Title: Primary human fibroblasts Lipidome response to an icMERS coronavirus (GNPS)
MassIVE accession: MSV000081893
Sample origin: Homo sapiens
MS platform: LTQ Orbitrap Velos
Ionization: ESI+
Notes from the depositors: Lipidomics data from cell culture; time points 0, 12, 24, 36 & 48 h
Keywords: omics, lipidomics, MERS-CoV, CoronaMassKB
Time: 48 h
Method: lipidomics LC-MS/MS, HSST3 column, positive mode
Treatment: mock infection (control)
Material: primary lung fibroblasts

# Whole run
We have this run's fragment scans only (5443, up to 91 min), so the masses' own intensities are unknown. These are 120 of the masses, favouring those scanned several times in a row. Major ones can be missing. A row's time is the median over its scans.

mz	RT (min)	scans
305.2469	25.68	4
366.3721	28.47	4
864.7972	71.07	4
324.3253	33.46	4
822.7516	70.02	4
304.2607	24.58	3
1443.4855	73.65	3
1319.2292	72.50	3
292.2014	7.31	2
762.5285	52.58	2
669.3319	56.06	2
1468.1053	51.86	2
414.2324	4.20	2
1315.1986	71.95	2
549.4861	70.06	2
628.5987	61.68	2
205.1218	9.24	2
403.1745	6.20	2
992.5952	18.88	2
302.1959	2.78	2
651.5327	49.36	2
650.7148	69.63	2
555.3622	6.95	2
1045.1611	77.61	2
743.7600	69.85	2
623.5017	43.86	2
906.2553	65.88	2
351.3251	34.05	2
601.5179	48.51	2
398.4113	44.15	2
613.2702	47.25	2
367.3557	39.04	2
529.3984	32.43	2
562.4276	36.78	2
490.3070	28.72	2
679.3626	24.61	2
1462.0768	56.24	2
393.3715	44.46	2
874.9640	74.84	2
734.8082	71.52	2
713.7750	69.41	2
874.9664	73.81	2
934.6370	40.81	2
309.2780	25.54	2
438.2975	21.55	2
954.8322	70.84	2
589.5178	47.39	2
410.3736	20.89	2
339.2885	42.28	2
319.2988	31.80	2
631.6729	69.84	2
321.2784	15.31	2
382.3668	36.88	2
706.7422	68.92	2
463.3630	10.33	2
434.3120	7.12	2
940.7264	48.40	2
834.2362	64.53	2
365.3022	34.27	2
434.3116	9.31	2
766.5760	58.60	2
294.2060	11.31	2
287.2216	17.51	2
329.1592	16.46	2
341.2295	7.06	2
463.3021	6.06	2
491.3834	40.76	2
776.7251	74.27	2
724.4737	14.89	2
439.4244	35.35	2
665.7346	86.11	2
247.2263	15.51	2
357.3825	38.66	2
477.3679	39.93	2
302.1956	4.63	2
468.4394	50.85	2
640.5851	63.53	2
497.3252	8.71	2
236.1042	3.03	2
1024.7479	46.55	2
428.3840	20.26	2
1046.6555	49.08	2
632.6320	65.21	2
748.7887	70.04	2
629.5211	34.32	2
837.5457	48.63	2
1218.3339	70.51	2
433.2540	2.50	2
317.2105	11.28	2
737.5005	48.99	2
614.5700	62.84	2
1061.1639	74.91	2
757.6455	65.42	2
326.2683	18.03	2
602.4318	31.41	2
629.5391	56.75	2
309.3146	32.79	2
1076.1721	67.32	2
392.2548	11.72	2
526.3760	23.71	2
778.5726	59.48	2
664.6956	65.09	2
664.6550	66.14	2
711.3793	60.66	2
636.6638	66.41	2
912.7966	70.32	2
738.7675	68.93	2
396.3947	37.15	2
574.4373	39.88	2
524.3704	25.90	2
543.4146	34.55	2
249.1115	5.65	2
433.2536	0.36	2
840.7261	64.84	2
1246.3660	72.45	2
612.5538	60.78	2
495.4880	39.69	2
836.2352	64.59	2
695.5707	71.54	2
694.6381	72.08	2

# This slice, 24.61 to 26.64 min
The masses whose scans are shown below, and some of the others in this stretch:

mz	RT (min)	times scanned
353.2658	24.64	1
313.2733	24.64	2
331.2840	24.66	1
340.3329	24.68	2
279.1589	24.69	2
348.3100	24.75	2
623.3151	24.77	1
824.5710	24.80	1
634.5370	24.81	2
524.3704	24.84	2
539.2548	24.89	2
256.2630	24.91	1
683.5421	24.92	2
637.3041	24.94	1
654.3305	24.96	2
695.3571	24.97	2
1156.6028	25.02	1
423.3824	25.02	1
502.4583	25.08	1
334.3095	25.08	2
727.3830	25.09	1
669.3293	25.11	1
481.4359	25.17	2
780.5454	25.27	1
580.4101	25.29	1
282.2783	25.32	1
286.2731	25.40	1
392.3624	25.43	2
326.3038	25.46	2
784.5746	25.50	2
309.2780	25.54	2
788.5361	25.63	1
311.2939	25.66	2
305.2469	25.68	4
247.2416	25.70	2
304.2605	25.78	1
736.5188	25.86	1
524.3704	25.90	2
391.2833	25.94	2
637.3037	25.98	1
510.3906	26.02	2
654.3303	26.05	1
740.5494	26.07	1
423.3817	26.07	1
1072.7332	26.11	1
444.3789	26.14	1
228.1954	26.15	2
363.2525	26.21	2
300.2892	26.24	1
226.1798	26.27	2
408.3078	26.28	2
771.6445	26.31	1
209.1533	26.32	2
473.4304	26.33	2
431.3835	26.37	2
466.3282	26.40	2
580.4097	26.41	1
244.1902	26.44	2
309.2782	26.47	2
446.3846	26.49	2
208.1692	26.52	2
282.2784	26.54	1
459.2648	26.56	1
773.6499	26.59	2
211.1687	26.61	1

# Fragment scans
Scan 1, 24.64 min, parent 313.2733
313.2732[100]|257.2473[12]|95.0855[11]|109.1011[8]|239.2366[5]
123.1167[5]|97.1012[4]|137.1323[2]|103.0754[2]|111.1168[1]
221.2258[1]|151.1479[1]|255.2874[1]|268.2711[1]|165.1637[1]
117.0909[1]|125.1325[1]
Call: Probably MG 16:0, C19H38O4, as [M+H-H2O]+. Confidence 0.74.
Assigned peaks:
313.2732 = C19H37O3+ (precursor)
257.2473 = C16H33O2+ (loss of C3H4O)
239.2366 = C16H31O+ (loss of C3H6O2)
221.2258 = C16H29+ (loss of C3H8O3)
165.1637 = C12H21+ (loss of C7H16O3)
151.1479 = C11H19+ (loss of C8H18O3)
137.1323 = C10H17+ (loss of C9H20O3)
125.1325 = C9H17+ (loss of C10H20O3)
123.1167 = C9H15+ (loss of C10H22O3)
117.0909 = C6H13O2+ (loss of C13H24O)
111.1168 = C8H15+
109.1011 = C8H13+
103.0754 = C5H11O2+
97.1012 = C7H13+
95.0855 = C7H11+

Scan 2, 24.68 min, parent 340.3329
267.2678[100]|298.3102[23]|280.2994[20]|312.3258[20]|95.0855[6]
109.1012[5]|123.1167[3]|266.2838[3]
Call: By mass alone: 109.1012 C8H13+, 95.0855 C7H11+. Candidate ion formulas, none certain: C20H42N3O+ 0.12. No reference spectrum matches.

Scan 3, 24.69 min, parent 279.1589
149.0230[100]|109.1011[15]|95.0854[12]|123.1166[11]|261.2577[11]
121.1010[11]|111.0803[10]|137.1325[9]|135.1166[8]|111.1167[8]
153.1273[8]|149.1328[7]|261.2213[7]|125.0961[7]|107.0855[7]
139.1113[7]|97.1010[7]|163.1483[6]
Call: Ion C16H23O4+, likely [M+H]+ of C16H22O4; structure open. Confidence 0.96. Likely class: Benzene and substituted derivatives.
Possible structures for C16H22O4 [M+H]+ (probability):
Dibutyl phthalate, CCCCOC(=O)c1ccccc1C(=O)OCCCC, p=0.20
Diisobutyl phthalate, CC(C)COC(=O)c1ccccc1C(=O)OCC(C)C, p=0.11
MEHP, CCCCC(CC)COC(=O)c1ccccc1C(=O)O, p=0.06
Octyl hydrogen phthalate, CCCCCCCCOC(=O)c1ccccc1C(=O)O, p=0.04
not listed, p=0.59
Assigned peaks:
163.1483 = C12H19+ (loss of C4H4O4)
153.1273 = C10H17O+ (loss of C6H6O3)
149.1328 = C11H17+ (loss of C5H6O4)
149.0230 = C8H5O3+ (loss of C8H18O)
139.1113 = C9H15O+ (loss of C7H8O3)
137.1325 = C10H17+ (loss of C6H6O4)
135.1166 = C10H15+ (loss of C6H8O4)
125.0961 = C8H13O+ (loss of C8H10O3)
123.1166 = C9H15+ (loss of C7H8O4)
121.1010 = C9H13+ (loss of C7H10O4)
111.1167 = C8H15+ (loss of C8H8O4)
111.0803 = C7H11O+ (loss of C9H12O3)
109.1011 = C8H13+ (loss of C8H10O4)
107.0855 = C8H11+ (loss of C8H12O4)
97.1010 = C7H13+ (loss of C9H10O4)
95.0854 = C7H11+ (loss of C9H12O4)

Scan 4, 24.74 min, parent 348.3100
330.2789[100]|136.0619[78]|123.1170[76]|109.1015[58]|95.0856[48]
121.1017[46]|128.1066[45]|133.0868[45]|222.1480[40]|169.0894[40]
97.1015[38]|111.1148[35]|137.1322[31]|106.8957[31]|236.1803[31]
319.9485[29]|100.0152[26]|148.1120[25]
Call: Tentative composition C19H42NO4+. Another ion of the same compound would help confirm this.

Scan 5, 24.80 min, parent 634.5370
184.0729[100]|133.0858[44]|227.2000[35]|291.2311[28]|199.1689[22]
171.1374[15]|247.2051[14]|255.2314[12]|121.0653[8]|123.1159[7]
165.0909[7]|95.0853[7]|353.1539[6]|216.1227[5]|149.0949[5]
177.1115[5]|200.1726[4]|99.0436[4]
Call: By mass alone: 123.1159 C9H15+, 121.0653 C8H9O+, 95.0853 C7H11+. No formula scored well. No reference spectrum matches.

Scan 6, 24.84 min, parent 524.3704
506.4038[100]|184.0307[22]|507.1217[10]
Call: Ion formula C26H55NO7P+; adduct and structure open. Much of the strong signal is not assigned to this ion.

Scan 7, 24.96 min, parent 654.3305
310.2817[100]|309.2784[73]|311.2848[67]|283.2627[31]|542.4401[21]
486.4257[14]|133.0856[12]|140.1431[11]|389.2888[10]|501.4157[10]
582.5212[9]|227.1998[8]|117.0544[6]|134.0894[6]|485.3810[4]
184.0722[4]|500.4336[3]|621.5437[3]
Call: By mass alone: 140.1431 C9H18N+, 117.0544 C5H9O3+. No formula scored well. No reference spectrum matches.

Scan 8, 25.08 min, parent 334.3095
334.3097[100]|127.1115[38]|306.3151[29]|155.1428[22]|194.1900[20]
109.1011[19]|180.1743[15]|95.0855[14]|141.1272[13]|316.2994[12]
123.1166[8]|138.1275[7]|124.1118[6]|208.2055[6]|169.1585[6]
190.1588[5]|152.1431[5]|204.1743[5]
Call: Ion formula C22H40NO+; adduct and structure open. Confidence 0.98.
Assigned peaks:
334.3097 = C22H40NO+ (precursor)
316.2994 = C22H38N+ (loss of H2O)
306.3151 = C21H40N+ (loss of CO)
208.2055 = C14H26N+ (loss of C8H14O)
204.1743 = C14H22N+ (loss of C8H18O)
194.1900 = C13H24N+ (loss of C9H16O)
190.1588 = C13H20N+ (loss of C9H20O)
180.1743 = C12H22N+ (loss of C10H18O)
169.1585 = C11H21O+ (loss of C11H19N)
155.1428 = C10H19O+ (loss of C12H21N)
152.1431 = C10H18N+ (loss of C12H22O)
141.1272 = C9H17O+ (loss of C13H23N)
138.1275 = C9H16N+ (loss of C13H24O)
127.1115 = C8H15O+
124.1118 = C8H14N+
123.1166 = C9H15+
109.1011 = C8H13+
95.0855 = C7H11+

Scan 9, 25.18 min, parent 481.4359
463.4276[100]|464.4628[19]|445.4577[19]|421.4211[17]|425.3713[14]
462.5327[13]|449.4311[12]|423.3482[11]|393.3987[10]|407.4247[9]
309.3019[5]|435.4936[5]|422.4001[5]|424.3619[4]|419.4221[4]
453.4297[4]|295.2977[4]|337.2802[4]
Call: Mass differences fit H2O to 463.4276. Candidate ion formulas, none certain: C29H57N2O3+ 0.73; C34H57O+ 0.25. The first would be C29H56N2O3 as [M+H]+. If C29H57N2O3+: peaks explained: 463.4276 C29H55N2O2+, 425.3713 C25H49N2O3+, 422.4001 C27H52NO2+, 407.4247 C28H55O+. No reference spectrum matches.

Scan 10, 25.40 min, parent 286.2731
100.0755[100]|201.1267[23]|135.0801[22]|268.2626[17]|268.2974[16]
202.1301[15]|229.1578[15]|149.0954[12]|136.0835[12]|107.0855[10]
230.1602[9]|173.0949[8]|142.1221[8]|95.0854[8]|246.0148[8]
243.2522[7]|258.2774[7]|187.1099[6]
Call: Ion C17H36NO2+, likely [M+H]+ of C17H35NO2; structure open. Confidence 0.84.
Assigned peaks:
268.2626 = C17H34NO+ (loss of H2O)
258.2774 = C16H36NO+ (loss of CO)
142.1221 = C8H16NO+ (loss of C9H20O)
107.0855 = C8H11+
100.0755 = C5H10NO+ (loss of C12H26O)
95.0854 = C7H11+

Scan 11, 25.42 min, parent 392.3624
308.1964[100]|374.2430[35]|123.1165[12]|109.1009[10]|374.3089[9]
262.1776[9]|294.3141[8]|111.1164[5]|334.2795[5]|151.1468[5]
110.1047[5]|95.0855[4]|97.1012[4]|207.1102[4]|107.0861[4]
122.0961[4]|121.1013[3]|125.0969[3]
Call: By mass alone: 123.1165 C9H15+, 111.1164 C8H15+, 109.1009 C8H13+. No formula scored well. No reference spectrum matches.

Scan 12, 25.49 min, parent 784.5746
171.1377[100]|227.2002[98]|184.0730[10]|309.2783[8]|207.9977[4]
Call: Likely CCCCCCCCCCCC(=O)OCCOCCOCCOCCOCCOCCOCCOCCOCCOCCOC(=O)CCCCCCC or a close isomer (C40H78O13, [M+NH4]+). Confidence 0.72. Likely class: Glycerolipids.
Assigned peaks:
309.2783 = C20H37O2+
227.2002 = C14H27O2+
171.1377 = C10H19O2+

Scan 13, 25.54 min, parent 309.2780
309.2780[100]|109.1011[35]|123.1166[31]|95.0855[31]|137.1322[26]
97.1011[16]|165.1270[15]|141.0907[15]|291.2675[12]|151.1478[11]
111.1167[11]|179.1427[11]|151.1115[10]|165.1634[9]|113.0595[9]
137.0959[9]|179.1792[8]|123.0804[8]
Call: Ion formula C20H37O2+; adduct and structure open. Confidence 1.00.
Assigned peaks:
309.2780 = C20H37O2+ (precursor)
291.2675 = C20H35O+ (loss of H2O)
179.1792 = C13H23+ (loss of C7H14O2)
179.1427 = C12H19O+ (loss of C8H18O)
165.1634 = C12H21+ (loss of C8H16O2)
165.1270 = C11H17O+ (loss of C9H20O)
151.1478 = C11H19+ (loss of C9H18O2)
151.1115 = C10H15O+ (loss of C10H22O)
141.0907 = C8H13O2+ (loss of C12H24)
137.1322 = C10H17+ (loss of C10H20O2)
137.0959 = C9H13O+ (loss of C11H24O)
123.1166 = C9H15+ (loss of C11H22O2)
123.0804 = C8H11O+ (loss of C12H26O)
113.0595 = C6H9O2+ (loss of C14H28)
111.1167 = C8H15+ (loss of C12H22O2)
109.1011 = C8H13+
97.1011 = C7H13+
95.0855 = C7H11+

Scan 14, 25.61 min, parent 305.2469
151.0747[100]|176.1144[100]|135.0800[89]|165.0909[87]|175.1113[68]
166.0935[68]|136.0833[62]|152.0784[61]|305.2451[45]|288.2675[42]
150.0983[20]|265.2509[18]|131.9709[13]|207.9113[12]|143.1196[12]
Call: Ion formula C20H33O2+; adduct and structure open.

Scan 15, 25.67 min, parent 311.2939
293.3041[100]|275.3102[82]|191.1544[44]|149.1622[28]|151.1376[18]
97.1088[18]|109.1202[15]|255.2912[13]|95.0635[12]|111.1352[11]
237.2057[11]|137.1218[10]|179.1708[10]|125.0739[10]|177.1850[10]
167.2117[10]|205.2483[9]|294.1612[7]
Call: Tentative composition C20H39O2+. Much of the strong signal is not assigned to this ion.

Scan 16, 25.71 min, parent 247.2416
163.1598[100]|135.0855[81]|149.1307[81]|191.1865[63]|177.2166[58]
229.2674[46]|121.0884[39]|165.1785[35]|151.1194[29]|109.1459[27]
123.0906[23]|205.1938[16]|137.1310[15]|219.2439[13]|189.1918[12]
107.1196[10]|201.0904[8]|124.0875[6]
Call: Ion formula C18H31+; adduct and structure open. A better scan would help confirm this. Much of the strong signal is not assigned to this ion.

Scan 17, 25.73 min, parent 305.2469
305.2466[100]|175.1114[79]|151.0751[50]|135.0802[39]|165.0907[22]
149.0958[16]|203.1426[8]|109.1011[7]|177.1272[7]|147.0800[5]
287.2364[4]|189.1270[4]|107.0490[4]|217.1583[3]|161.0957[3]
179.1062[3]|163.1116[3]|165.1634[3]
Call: Ion formula C20H33O2+; adduct and structure open. Confidence 1.00.
Assigned peaks:
305.2466 = C20H33O2+ (precursor)
287.2364 = C20H31O+ (loss of H2O)
217.1583 = C15H21O+ (loss of C5H12O)
203.1426 = C14H19O+ (loss of C6H14O)
189.1270 = C13H17O+ (loss of C7H16O)
177.1272 = C12H17O+ (loss of C8H16O)
175.1114 = C12H15O+ (loss of C8H18O)
165.0907 = C10H13O2+ (loss of C10H20)
161.0957 = C11H13O+ (loss of C9H20O)
151.0751 = C9H11O2+ (loss of C11H22)
149.0958 = C10H13O+ (loss of C10H20O)
147.0800 = C10H11O+ (loss of C10H22O)
135.0802 = C9H11O+ (loss of C11H22O)
109.1011 = C8H13+ (loss of C12H20O2)
107.0490 = C7H7O+ (loss of C13H26O)

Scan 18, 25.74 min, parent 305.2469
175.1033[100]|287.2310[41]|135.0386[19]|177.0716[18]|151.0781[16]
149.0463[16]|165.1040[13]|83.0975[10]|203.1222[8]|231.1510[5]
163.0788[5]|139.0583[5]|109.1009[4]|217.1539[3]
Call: Tentative composition C20H33O2+. A better scan would help confirm this. Much of the strong signal is not assigned to this ion.

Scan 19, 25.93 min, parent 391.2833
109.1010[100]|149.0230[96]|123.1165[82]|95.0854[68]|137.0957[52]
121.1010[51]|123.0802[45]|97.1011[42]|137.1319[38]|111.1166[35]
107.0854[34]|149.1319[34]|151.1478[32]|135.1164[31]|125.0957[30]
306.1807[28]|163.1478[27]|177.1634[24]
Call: Ion C24H39O4+, likely [M+H]+ of C24H38O4; structure open. Confidence 0.85.
Possible structures for C24H38O4 [M+H]+ (probability):
Dioctyl Phthalate, CCCCCCCCOC(=O)c1ccccc1C(=O)OCCCCCCCC, p=0.14
not listed, p=0.86
Assigned peaks:
306.1807 = C18H26O4+•
177.1634 = C13H21+
163.1478 = C12H19+
151.1478 = C11H19+
149.1319 = C11H17+
149.0230 = C8H5O3+
137.1319 = C10H17+
137.0957 = C9H13O+
135.1164 = C10H15+
125.0957 = C8H13O+
123.1165 = C9H15+
123.0802 = C8H11O+
121.1010 = C9H13+
111.1166 = C8H15+
109.1010 = C8H13+
107.0854 = C8H11+
97.1011 = C7H13+
95.0854 = C7H11+

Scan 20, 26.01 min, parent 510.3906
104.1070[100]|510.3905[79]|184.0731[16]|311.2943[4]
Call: Probably LPC O-18:0, C26H56NO6P, as [M+H]+. Confidence 0.75.
Assigned peaks:
510.3905 = C26H57NO6P+ (precursor)
311.2943 = C20H39O2+
184.0731 = C5H15NO4P+
104.1070 = C5H14NO+

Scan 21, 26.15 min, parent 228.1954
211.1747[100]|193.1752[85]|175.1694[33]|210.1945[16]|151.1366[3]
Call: Ion formula C13H26NO2+; adduct and structure open. A better scan would help confirm this. Much of the strong signal is not assigned to this ion.

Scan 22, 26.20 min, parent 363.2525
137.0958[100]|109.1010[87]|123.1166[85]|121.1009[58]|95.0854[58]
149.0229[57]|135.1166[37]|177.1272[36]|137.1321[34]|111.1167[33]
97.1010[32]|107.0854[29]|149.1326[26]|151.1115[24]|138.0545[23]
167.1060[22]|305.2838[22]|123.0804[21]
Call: Ion C22H35O4+, likely [M+H]+ of C22H34O4; structure open. Confidence 0.90.
Assigned peaks:
177.1272 = C12H17O+ (loss of C10H18O3)
167.1060 = C10H15O2+ (loss of C12H20O2)
151.1115 = C10H15O+
149.1326 = C11H17+
149.0229 = C8H5O3+
137.1321 = C10H17+
137.0958 = C9H13O+
135.1166 = C10H15+
123.1166 = C9H15+
123.0804 = C8H11O+
121.1009 = C9H13+
111.1167 = C8H15+
109.1010 = C8H13+
107.0854 = C8H11+
97.1010 = C7H13+
95.0854 = C7H11+

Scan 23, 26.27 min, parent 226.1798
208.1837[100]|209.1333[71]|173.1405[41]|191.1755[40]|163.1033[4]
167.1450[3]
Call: Ion formula C13H24NO2+; adduct and structure open. A better scan would help confirm this. Much of the strong signal is not assigned to this ion.

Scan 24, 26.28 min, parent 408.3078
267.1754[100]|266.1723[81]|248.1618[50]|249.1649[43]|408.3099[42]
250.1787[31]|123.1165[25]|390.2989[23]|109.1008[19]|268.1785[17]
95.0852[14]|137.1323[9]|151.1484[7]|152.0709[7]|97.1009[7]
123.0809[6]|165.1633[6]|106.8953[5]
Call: Mass differences fit H2O to 390.2989. By mass alone: 165.1633 C12H21+, 152.0709 C8H10NO2+, 151.1484 C11H19+, 137.1323 C10H17+, 123.1165 C9H15+, 123.0809 C8H11O+, 109.1008 C8H13+, 97.1009 C7H13+, 95.0852 C7H11+. No formula scored well. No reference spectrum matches.

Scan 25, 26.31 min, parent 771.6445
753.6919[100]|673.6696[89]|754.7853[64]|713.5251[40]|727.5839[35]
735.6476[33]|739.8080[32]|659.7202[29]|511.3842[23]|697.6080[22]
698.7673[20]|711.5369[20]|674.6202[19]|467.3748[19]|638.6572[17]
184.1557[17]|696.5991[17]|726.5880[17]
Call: Mass differences fit C2H7N to 726.5880, H3PO4 to 673.6696. No formula scored well. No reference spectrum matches.

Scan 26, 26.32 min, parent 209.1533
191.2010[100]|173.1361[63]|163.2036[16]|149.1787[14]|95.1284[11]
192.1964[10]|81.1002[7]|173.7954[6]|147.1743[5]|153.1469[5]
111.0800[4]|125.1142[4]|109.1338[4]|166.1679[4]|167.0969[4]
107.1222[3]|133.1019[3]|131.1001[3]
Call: Ion formula C13H21O2+; adduct and structure open. A better scan would help confirm this. Much of the strong signal is not assigned to this ion.

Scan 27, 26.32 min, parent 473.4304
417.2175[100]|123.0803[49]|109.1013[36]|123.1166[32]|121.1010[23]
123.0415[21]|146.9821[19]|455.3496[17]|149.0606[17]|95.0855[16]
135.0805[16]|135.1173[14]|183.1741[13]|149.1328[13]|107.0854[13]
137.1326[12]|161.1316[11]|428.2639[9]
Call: By mass alone: 161.1316 C12H17+, 149.1328 C11H17+, 137.1326 C10H17+, 135.1173 C10H15+, 135.0805 C9H11O+, 123.1166 C9H15+, 121.1010 C9H13+, 109.1013 C8H13+, 107.0854 C8H11+, 95.0855 C7H11+. No formula scored well. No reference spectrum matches.

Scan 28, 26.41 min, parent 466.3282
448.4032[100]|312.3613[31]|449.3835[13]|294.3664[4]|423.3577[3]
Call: Ion formula C23H49NO6P+; adduct and structure open. A better scan would help confirm this. Much of the strong signal is not assigned to this ion.

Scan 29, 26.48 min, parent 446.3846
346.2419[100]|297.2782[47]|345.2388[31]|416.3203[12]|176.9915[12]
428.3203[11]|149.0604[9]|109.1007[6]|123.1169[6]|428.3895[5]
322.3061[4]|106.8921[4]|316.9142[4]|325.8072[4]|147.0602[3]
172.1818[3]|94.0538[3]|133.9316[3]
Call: By mass alone: 123.1169 C9H15+, 109.1007 C8H13+. No formula scored well. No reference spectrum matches.

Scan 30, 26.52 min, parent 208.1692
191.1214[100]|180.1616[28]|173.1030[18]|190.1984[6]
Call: Ion formula C13H22NO+; adduct and structure open. A better scan would help confirm this. Much of the strong signal is not assigned to this ion.

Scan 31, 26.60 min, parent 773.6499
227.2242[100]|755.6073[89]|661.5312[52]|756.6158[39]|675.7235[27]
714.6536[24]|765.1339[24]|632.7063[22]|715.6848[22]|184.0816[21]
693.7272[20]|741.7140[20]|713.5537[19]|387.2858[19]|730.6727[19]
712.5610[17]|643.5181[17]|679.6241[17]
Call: Tentative composition C44H90N2O6P+. A better scan would help confirm this.

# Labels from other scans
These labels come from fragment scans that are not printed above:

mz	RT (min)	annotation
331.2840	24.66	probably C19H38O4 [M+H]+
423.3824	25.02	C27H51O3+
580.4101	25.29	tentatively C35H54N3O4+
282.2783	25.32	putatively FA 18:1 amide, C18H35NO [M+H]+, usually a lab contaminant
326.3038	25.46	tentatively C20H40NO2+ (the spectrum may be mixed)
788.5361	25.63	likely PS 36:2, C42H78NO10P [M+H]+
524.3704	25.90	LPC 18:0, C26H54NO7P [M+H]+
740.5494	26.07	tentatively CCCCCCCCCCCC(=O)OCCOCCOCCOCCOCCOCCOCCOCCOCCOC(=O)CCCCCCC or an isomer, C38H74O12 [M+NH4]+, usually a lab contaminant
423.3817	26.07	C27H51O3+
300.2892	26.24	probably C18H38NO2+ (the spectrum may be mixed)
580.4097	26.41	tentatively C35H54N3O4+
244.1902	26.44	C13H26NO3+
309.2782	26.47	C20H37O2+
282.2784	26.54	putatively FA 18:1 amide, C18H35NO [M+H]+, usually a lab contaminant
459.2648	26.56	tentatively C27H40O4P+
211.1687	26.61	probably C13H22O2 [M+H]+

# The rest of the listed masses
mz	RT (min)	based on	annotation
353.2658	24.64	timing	probably [M+Na]+ of the molecule that gives 331.2840 (C19H38O4)
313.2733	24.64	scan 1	likely MG 16:0, C19H38O4 [M+H-H2O]+
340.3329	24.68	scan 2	unknown
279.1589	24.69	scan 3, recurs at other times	probably C16H22O4 [M+H]+ (perhaps background, or a peak's tail)
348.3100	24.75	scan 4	tentatively C19H42NO4+
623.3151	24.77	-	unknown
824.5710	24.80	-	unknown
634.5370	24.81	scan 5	unknown
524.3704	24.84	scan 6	probably C26H55NO7P+ (the spectrum may be mixed)
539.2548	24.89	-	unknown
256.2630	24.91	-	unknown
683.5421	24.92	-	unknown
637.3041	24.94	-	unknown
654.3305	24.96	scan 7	unknown
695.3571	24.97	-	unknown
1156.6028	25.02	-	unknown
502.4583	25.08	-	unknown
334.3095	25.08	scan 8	C22H40NO+
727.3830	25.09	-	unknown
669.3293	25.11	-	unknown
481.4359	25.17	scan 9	unknown
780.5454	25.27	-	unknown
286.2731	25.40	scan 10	probably C17H35NO2 [M+H]+
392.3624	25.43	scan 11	unknown
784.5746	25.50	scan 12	likely CCCCCCCCCCCC(=O)OCCOCCOCCOCCOCCOCCOCCOCCOCCOCCOC(=O)CCCCCCC or an isomer, C40H78O13 [M+NH4]+, usually a lab contaminant
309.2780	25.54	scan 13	C20H37O2+
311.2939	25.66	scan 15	tentatively C20H39O2+ (the spectrum may be mixed)
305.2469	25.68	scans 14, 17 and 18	probably C20H33O2+
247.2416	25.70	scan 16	probably C18H31+ (the spectrum may be mixed)
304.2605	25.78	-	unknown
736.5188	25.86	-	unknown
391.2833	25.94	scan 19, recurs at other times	probably C24H38O4 [M+H]+ (perhaps background, or a peak's tail)
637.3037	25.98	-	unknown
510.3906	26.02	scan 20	likely LPC O-18:0, C26H56NO6P [M+H]+
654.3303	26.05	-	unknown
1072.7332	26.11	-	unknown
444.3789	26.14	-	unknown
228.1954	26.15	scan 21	probably C13H26NO2+ (the spectrum may be mixed)
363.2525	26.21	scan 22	probably C22H34O4 [M+H]+
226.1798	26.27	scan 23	probably C13H24NO2+ (the spectrum may be mixed)
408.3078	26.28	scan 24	unknown
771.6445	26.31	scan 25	unknown
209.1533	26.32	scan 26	probably C13H21O2+ (the spectrum may be mixed)
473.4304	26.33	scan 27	unknown
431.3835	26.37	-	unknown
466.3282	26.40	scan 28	probably C23H49NO6P+ (the spectrum may be mixed)
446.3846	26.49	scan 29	unknown
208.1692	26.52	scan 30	probably C13H22NO+ (the spectrum may be mixed)
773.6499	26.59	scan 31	tentatively C44H90N2O6P+

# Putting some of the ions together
- At 24.66 min, 2 masses probably come from one molecule, C19H38O4: 331.2840 [M+H]+ and 353.2658 [M+Na]+.